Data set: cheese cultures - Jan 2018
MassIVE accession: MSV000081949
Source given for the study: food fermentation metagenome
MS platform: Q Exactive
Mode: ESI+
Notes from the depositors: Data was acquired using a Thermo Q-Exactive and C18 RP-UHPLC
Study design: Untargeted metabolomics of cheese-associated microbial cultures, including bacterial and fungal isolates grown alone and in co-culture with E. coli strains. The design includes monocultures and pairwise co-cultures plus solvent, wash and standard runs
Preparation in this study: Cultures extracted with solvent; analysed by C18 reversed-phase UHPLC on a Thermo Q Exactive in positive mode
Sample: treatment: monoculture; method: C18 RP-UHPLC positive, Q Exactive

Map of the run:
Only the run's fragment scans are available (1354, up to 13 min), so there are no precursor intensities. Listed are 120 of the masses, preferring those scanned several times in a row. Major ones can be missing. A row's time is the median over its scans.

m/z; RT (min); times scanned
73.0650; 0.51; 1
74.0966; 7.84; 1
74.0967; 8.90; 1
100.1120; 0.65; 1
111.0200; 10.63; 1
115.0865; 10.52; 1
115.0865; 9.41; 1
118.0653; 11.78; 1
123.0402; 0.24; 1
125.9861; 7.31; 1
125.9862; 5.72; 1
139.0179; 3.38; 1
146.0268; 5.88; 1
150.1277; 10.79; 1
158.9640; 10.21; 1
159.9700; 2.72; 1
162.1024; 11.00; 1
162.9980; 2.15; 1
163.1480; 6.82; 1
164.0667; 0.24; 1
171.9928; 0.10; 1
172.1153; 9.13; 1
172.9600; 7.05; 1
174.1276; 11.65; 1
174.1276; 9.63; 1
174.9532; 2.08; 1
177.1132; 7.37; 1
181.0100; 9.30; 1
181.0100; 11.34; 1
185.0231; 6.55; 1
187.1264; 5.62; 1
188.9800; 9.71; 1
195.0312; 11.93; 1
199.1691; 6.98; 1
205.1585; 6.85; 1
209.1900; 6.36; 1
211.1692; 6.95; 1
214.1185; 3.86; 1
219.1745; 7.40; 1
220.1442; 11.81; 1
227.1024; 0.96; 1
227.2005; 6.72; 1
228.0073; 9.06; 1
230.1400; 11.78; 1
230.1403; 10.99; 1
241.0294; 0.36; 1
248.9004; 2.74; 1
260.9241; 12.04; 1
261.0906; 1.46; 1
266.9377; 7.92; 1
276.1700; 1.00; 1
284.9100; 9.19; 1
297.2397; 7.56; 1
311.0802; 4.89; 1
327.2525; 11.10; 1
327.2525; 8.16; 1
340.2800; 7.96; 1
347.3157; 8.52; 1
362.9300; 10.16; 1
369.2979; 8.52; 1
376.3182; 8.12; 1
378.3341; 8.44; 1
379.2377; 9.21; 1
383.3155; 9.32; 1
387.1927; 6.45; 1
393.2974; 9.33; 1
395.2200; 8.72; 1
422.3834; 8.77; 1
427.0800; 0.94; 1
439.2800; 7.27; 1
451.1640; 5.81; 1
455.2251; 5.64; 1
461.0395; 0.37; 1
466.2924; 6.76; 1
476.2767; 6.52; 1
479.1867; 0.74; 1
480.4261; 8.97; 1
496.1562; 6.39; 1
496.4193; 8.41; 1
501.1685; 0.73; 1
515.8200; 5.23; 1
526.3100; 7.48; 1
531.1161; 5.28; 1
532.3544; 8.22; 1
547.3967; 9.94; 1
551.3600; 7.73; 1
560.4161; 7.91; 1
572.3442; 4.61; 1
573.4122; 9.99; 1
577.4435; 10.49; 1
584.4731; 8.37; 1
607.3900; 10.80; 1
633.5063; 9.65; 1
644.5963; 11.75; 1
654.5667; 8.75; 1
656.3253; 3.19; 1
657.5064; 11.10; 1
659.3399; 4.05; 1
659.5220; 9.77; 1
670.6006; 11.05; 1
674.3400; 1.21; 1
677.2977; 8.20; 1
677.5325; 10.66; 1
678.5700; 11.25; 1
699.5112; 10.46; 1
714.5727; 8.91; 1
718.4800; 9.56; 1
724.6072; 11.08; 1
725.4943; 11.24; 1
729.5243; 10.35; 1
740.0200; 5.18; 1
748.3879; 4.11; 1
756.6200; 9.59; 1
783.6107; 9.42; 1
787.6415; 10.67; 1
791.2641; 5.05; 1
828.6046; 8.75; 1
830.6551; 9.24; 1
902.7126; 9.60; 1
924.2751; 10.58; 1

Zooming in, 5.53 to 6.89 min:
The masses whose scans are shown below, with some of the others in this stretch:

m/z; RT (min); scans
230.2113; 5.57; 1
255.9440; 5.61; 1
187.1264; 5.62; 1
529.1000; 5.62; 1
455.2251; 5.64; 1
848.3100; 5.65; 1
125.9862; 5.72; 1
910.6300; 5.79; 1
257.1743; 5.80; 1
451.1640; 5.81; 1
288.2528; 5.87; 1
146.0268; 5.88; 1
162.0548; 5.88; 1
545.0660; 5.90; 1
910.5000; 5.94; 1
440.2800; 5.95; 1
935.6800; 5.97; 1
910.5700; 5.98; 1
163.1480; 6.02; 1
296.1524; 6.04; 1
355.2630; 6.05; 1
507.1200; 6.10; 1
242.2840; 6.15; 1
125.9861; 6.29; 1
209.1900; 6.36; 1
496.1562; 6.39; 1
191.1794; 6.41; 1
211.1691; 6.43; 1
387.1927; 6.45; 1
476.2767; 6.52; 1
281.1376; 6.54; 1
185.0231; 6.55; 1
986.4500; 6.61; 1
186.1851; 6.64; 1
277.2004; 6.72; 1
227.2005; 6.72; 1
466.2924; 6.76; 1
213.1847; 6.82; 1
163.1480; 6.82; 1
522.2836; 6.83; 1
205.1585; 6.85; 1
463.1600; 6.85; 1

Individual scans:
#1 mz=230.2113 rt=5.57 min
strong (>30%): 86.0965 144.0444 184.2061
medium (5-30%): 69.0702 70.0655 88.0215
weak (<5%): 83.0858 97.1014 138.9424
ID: Ion C13H28NO2+, likely [M+H]+ of C13H27NO2; structure open. Confidence 0.99.
Ranked candidates for C13H27NO2 [M+H]+: 2-amino-tridecanoic acid, CCCCCCCCCCCC(N)C(=O)O (0.19) | CCCCCCCNC(C(=O)O)C(C)CC (0.15) | something else (0.66)
Assigned peaks: 184.2061 = C12H26N+ (CH2O2 lost) | 86.0965 = C5H12N+ (C8H16O2 lost) | 70.0655 = C4H8N+ (C9H20O2 lost) | 69.0702 = C5H9+ (C8H19NO2 lost)

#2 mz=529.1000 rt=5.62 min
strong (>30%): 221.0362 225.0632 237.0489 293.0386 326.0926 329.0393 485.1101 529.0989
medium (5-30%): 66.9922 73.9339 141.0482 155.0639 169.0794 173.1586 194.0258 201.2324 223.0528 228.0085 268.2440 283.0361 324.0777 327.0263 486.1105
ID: Ion C22H26N4NaO4S3+, likely [M+Na]+ of C22H26N4O4S3; structure open. Confidence 0.90.
Assigned peaks: 529.0989 = C22H26N4NaO4S3+ (precursor) | 485.1101 = C21H26N4NaO2S3+ (CO2 lost) | 324.0777 = C15H15N3NaO2S+ | 228.0085 = C10H7NNaO2S+ | 225.0632 = C11H10N2NaO2+ | 223.0528 = C10H11N2O2S+ | 169.0794 = C8H13N2S+ | 155.0639 = C7H11N2S+ | 141.0482 = C6H9N2S+

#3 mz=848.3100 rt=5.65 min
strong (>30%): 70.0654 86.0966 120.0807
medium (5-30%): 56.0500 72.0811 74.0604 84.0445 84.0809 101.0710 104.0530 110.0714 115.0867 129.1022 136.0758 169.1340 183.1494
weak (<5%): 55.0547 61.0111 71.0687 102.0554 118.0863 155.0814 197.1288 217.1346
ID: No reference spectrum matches. No formula scored well. By mass alone: 169.1340 C9H17N2O+, 136.0758 C8H10NO+, 129.1022 C6H13N2O+, 120.0807 C8H10N+, 115.0867 C5H11N2O+, 110.0714 C5H8N3+, 101.0710 C4H9N2O+, 86.0966 C5H12N+, 84.0809 C5H10N+, 84.0445 C4H6NO+, 74.0604 C3H8NO+, 72.0811 C4H10N+, 70.0654 C4H8N+, 56.0500 C3H6N+. Possible markers: 136.0758 (tyrosine immonium), 120.0807 (phenylalanine immonium), 86.0966 (leucine or isoleucine immonium).

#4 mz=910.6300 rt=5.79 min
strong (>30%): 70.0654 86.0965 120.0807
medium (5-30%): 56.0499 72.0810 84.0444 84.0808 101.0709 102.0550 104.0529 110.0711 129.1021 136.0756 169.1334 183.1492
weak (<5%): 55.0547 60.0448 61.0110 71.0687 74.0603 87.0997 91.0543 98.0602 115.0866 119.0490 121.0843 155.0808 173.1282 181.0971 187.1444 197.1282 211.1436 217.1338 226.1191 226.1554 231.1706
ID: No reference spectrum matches. No formula scored well. By mass alone: 169.1334 C9H17N2O+, 136.0756 C8H10NO+, 129.1021 C6H13N2O+, 120.0807 C8H10N+, 110.0711 C5H8N3+, 102.0550 C4H8NO2+, 101.0709 C4H9N2O+, 86.0965 C5H12N+, 84.0808 C5H10N+, 84.0444 C4H6NO+, 72.0810 C4H10N+, 70.0654 C4H8N+, 56.0499 C3H6N+. Possible markers: 136.0756 (tyrosine immonium), 120.0807 (phenylalanine immonium), 110.0711 (histidine immonium).

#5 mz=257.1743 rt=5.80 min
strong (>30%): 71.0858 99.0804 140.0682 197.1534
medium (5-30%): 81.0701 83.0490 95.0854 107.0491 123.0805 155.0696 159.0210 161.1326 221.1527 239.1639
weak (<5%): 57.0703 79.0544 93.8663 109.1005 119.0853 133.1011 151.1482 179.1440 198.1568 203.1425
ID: Composition C14H25O4+; not identified further. Confidence 0.99.
Assigned peaks: 239.1639 = C14H23O3+ (H2O lost) | 221.1527 = C14H21O2+ (2 H2O lost) | 203.1425 = C14H19O+ (3 H2O lost) | 197.1534 = C12H21O2+ (C2H4O2 lost) | 161.1326 = C12H17+ | 155.0696 = C8H11O3+ (C6H14O lost) | 123.0805 = C8H11O+ (C6H14O3 lost) | 107.0491 = C7H7O+ | 99.0804 = C6H11O+ (C8H14O3 lost) | 95.0854 = C7H11+ (C7H14O4 lost) | 83.0490 = C5H7O+ (C9H18O3 lost) | 81.0701 = C6H9+ (C8H16O4 lost) | 71.0858 = C5H11+ (C9H14O4 lost)

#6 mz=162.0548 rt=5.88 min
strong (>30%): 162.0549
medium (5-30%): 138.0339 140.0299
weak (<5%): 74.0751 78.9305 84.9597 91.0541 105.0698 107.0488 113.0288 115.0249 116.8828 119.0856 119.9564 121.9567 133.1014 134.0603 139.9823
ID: Ion C9H8NO2+, likely [M+H]+ of C9H7NO2; structure open.

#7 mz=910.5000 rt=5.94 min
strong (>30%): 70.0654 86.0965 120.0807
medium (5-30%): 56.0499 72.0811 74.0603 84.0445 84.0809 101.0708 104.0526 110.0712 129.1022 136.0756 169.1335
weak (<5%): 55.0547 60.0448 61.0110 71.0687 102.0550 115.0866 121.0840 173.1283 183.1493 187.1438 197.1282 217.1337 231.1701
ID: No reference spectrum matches. No formula scored well. By mass alone: 169.1335 C9H17N2O+, 136.0756 C8H10NO+, 129.1022 C6H13N2O+, 120.0807 C8H10N+, 110.0712 C5H8N3+, 101.0708 C4H9N2O+, 86.0965 C5H12N+, 84.0809 C5H10N+, 84.0445 C4H6NO+, 74.0603 C3H8NO+, 72.0811 C4H10N+, 70.0654 C4H8N+, 56.0499 C3H6N+. Possible markers: 136.0756 (tyrosine immonium), 120.0807 (phenylalanine immonium), 110.0712 (histidine immonium).

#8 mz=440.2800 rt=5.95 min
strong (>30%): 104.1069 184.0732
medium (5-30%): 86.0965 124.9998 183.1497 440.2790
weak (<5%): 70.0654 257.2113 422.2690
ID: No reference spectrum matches. No formula scored well. By mass alone: 104.1069 C5H14NO+, 86.0965 C5H12N+. Possible markers: 104.1069 (choline).

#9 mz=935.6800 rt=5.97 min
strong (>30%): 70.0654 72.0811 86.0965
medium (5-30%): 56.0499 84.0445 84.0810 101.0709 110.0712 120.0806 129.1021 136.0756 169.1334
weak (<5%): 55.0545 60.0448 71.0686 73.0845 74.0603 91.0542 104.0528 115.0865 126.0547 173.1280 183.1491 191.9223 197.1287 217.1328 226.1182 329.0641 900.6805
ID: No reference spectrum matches. No formula scored well. By mass alone: 169.1334 C9H17N2O+, 136.0756 C8H10NO+, 129.1021 C6H13N2O+, 120.0806 C8H10N+, 110.0712 C5H8N3+, 101.0709 C4H9N2O+, 86.0965 C5H12N+, 84.0810 C5H10N+, 84.0445 C4H6NO+, 72.0811 C4H10N+, 70.0654 C4H8N+, 56.0499 C3H6N+. Possible markers: 136.0756 (tyrosine immonium), 120.0806 (phenylalanine immonium), 86.0965 (leucine or isoleucine immonium).

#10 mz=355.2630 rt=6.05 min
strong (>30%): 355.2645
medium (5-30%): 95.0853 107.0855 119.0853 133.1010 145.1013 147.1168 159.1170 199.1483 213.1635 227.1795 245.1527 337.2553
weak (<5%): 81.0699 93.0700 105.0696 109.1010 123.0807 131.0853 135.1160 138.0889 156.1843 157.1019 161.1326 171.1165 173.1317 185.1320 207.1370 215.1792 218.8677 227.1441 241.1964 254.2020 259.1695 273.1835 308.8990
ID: Composition C24H35O2+; not identified further. Confidence 1.00.
Assigned peaks: 355.2645 = C24H35O2+ (precursor) | 259.1695 = C17H23O2+ (C7H12 lost) | 254.2020 = C19H26+• | 245.1527 = C16H21O2+ (C8H14 lost) | 227.1795 = C17H23+ (C7H12O2 lost) | 215.1792 = C16H23+ (C8H12O2 lost) | 213.1635 = C16H21+ (C8H14O2 lost) | 207.1370 = C13H19O2+ (C11H16 lost) | 199.1483 = C15H19+ (C9H16O2 lost) | 185.1320 = C14H17+ (C10H18O2 lost) | 173.1317 = C13H17+ (C11H18O2 lost) | 171.1165 = C13H15+ (C11H20O2 lost) | 161.1326 = C12H17+ (C12H18O2 lost) | 159.1170 = C12H15+ (C12H20O2 lost) | 157.1019 = C12H13+ (C12H22O2 lost) | 147.1168 = C11H15+ | 145.1013 = C11H13+ | 135.1160 = C10H15+ | 133.1010 = C10H13+ | 131.0853 = C10H11+ | 123.0807 = C8H11O+ | 119.0853 = C9H11+ | 109.1010 = C8H13+ | 107.0855 = C8H11+ | 105.0696 = C8H9+ | 95.0853 = C7H11+ | 93.0700 = C7H9+ | 81.0699 = C6H9+

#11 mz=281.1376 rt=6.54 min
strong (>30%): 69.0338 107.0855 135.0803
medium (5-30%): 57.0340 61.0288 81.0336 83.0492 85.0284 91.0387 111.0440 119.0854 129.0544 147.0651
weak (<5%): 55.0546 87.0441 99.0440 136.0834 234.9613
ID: Composition C15H21O5+; not identified further. Confidence 1.00.
Ranked candidates for C15H22O6 [M+H-H2O]+: Cc1ccc(C2OC(CO)C(O)C(C(O)CO)O2)cc1C (0.27) | Cc1ccc(C2OCC(O)C(C(O)C(O)CO)O2)cc1C (0.09) | Cc1ccc(C2OCC(O)C(C(O)C(O)CO)O2)c(C)c1 (0.07) | something else (0.57)
Assigned peaks: 147.0651 = C6H11O4+ (C9H10O lost) | 135.0803 = C9H11O+ (C6H10O4 lost) | 129.0544 = C6H9O3+ (C9H12O2 lost) | 119.0854 = C9H11+ (C6H10O5 lost) | 111.0440 = C6H7O2+ (C9H14O3 lost) | 107.0855 = C8H11+ (C7H10O5 lost) | 91.0387 = C3H7O3+ (C12H14O2 lost) | 85.0284 = C4H5O2+ (C11H16O3 lost) | 83.0492 = C5H7O+ (C10H14O4 lost) | 81.0336 = C5H5O+ | 69.0338 = C4H5O+ | 61.0288 = C2H5O2+ | 57.0340 = C3H5O+

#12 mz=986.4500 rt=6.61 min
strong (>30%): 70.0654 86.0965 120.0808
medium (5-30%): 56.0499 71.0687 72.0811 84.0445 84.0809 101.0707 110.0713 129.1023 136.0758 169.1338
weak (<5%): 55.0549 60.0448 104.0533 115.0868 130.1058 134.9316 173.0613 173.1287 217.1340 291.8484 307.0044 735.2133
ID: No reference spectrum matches. No formula scored well. By mass alone: 169.1338 C9H17N2O+, 136.0758 C8H10NO+, 129.1023 C6H13N2O+, 120.0808 C8H10N+, 110.0713 C5H8N3+, 101.0707 C4H9N2O+, 86.0965 C5H12N+, 84.0809 C5H10N+, 84.0445 C4H6NO+, 72.0811 C4H10N+, 70.0654 C4H8N+, 56.0499 C3H6N+. Possible markers: 120.0808 (phenylalanine immonium), 110.0713 (histidine immonium), 86.0965 (leucine or isoleucine immonium).

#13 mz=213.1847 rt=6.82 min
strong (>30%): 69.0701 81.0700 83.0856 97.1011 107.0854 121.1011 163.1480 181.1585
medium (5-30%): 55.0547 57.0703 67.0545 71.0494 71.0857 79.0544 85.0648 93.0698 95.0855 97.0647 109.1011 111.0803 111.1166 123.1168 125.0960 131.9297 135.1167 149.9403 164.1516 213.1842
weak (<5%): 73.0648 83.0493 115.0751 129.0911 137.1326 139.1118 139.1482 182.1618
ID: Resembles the [M+H-H2O]+ spectrum of 12-Hydroxy lauric acid (O=C(O)CCCCCCCCCCCO, m/z 199.1693); the precursor differs by +CH2. That gives C13H25O2+. Most simply one more CH2 (methylated form or homolog), position undetermined.
Assigned peaks: 213.1842 = C13H25O2+ (precursor) | 181.1585 = C12H21O+ (CH4O lost) | 163.1480 = C12H19+ | 139.1482 = C10H19+ (C3H6O2 lost) | 139.1118 = C9H15O+ (C4H10O lost) | 137.1326 = C10H17+ (C3H8O2 lost) | 135.1167 = C10H15+ | 129.0911 = C7H13O2+ (C6H12 lost) | 125.0960 = C8H13O+ (C5H12O lost) | 123.1168 = C9H15+ (C4H10O2 lost) | 115.0751 = C6H11O2+ (C7H14 lost) | 111.1166 = C8H15+ (C5H10O2 lost) | 111.0803 = C7H11O+ (C6H14O lost) | 109.1011 = C8H13+ (C5H12O2 lost) | 107.0854 = C8H11+ | 97.1011 = C7H13+ (C6H12O2 lost) | 97.0647 = C6H9O+ (C7H16O lost) | 95.0855 = C7H11+ (C6H14O2 lost) | 93.0698 = C7H9+ | 85.0648 = C5H9O+ (C8H16O lost) | 83.0856 = C6H11+ (C7H14O2 lost) | 83.0493 = C5H7O+ (C8H18O lost) | 81.0700 = C6H9+ (C7H16O2 lost) | 79.0544 = C6H7+ | 73.0648 = C4H9O+ (C9H16O lost) | 71.0857 = C5H11+ (C8H14O2 lost) | 71.0494 = C4H7O+ (C9H18O lost) | 69.0701 = C5H9+ (C8H16O2 lost) | 67.0545 = C5H7+ (C8H18O2 lost) | 57.0703 = C4H9+ (C9H16O2 lost) | 55.0547 = C4H7+ (C9H18O2 lost)

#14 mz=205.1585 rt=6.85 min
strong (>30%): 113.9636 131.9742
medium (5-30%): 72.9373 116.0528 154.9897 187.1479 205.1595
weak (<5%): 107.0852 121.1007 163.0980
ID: Composition C14H21O+; not identified further. Much of the strong signal is not assigned to this ion.

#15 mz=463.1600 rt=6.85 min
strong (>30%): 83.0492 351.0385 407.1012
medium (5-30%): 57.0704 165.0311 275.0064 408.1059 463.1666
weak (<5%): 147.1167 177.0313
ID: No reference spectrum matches. No formula scored well. By mass alone: 83.0492 C5H7O+, 57.0704 C4H9+.

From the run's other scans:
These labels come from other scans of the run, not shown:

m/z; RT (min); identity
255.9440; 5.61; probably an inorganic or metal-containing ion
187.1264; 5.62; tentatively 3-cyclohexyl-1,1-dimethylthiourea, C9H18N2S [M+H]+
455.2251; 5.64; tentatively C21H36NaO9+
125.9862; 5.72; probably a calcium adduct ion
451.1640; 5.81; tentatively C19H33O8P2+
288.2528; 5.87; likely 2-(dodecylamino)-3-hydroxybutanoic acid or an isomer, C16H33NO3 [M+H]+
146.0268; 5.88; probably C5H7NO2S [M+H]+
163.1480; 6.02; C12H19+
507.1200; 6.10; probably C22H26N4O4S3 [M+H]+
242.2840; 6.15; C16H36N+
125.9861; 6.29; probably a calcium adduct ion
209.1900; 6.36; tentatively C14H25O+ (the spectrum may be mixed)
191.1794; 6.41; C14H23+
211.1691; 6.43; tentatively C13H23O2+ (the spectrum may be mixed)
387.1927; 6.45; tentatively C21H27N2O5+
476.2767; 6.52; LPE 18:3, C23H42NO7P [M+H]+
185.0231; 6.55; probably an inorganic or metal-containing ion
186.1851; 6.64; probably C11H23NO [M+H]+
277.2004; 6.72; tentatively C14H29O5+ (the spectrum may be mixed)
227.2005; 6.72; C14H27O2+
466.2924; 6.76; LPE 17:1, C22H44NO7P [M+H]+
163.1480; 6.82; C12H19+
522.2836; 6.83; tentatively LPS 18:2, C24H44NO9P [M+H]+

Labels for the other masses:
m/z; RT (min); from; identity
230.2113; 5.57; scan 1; probably C13H27NO2 [M+H]+
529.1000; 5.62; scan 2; probably C22H26N4O4S3 [M+Na]+
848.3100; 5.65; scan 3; not assigned
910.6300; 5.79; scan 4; not assigned
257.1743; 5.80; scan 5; C14H25O4+
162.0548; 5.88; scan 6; probably C9H7NO2 [M+H]+
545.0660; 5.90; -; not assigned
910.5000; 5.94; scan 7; not assigned
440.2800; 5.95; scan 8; not assigned
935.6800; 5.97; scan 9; not assigned
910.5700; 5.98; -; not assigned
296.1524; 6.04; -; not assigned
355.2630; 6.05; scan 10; C24H35O2+
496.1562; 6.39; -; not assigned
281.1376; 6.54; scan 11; C15H21O5+
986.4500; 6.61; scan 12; not assigned
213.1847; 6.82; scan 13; C13H25O2+
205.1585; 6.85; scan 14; probably C14H21O+ (the spectrum may be mixed)
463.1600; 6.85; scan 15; not assigned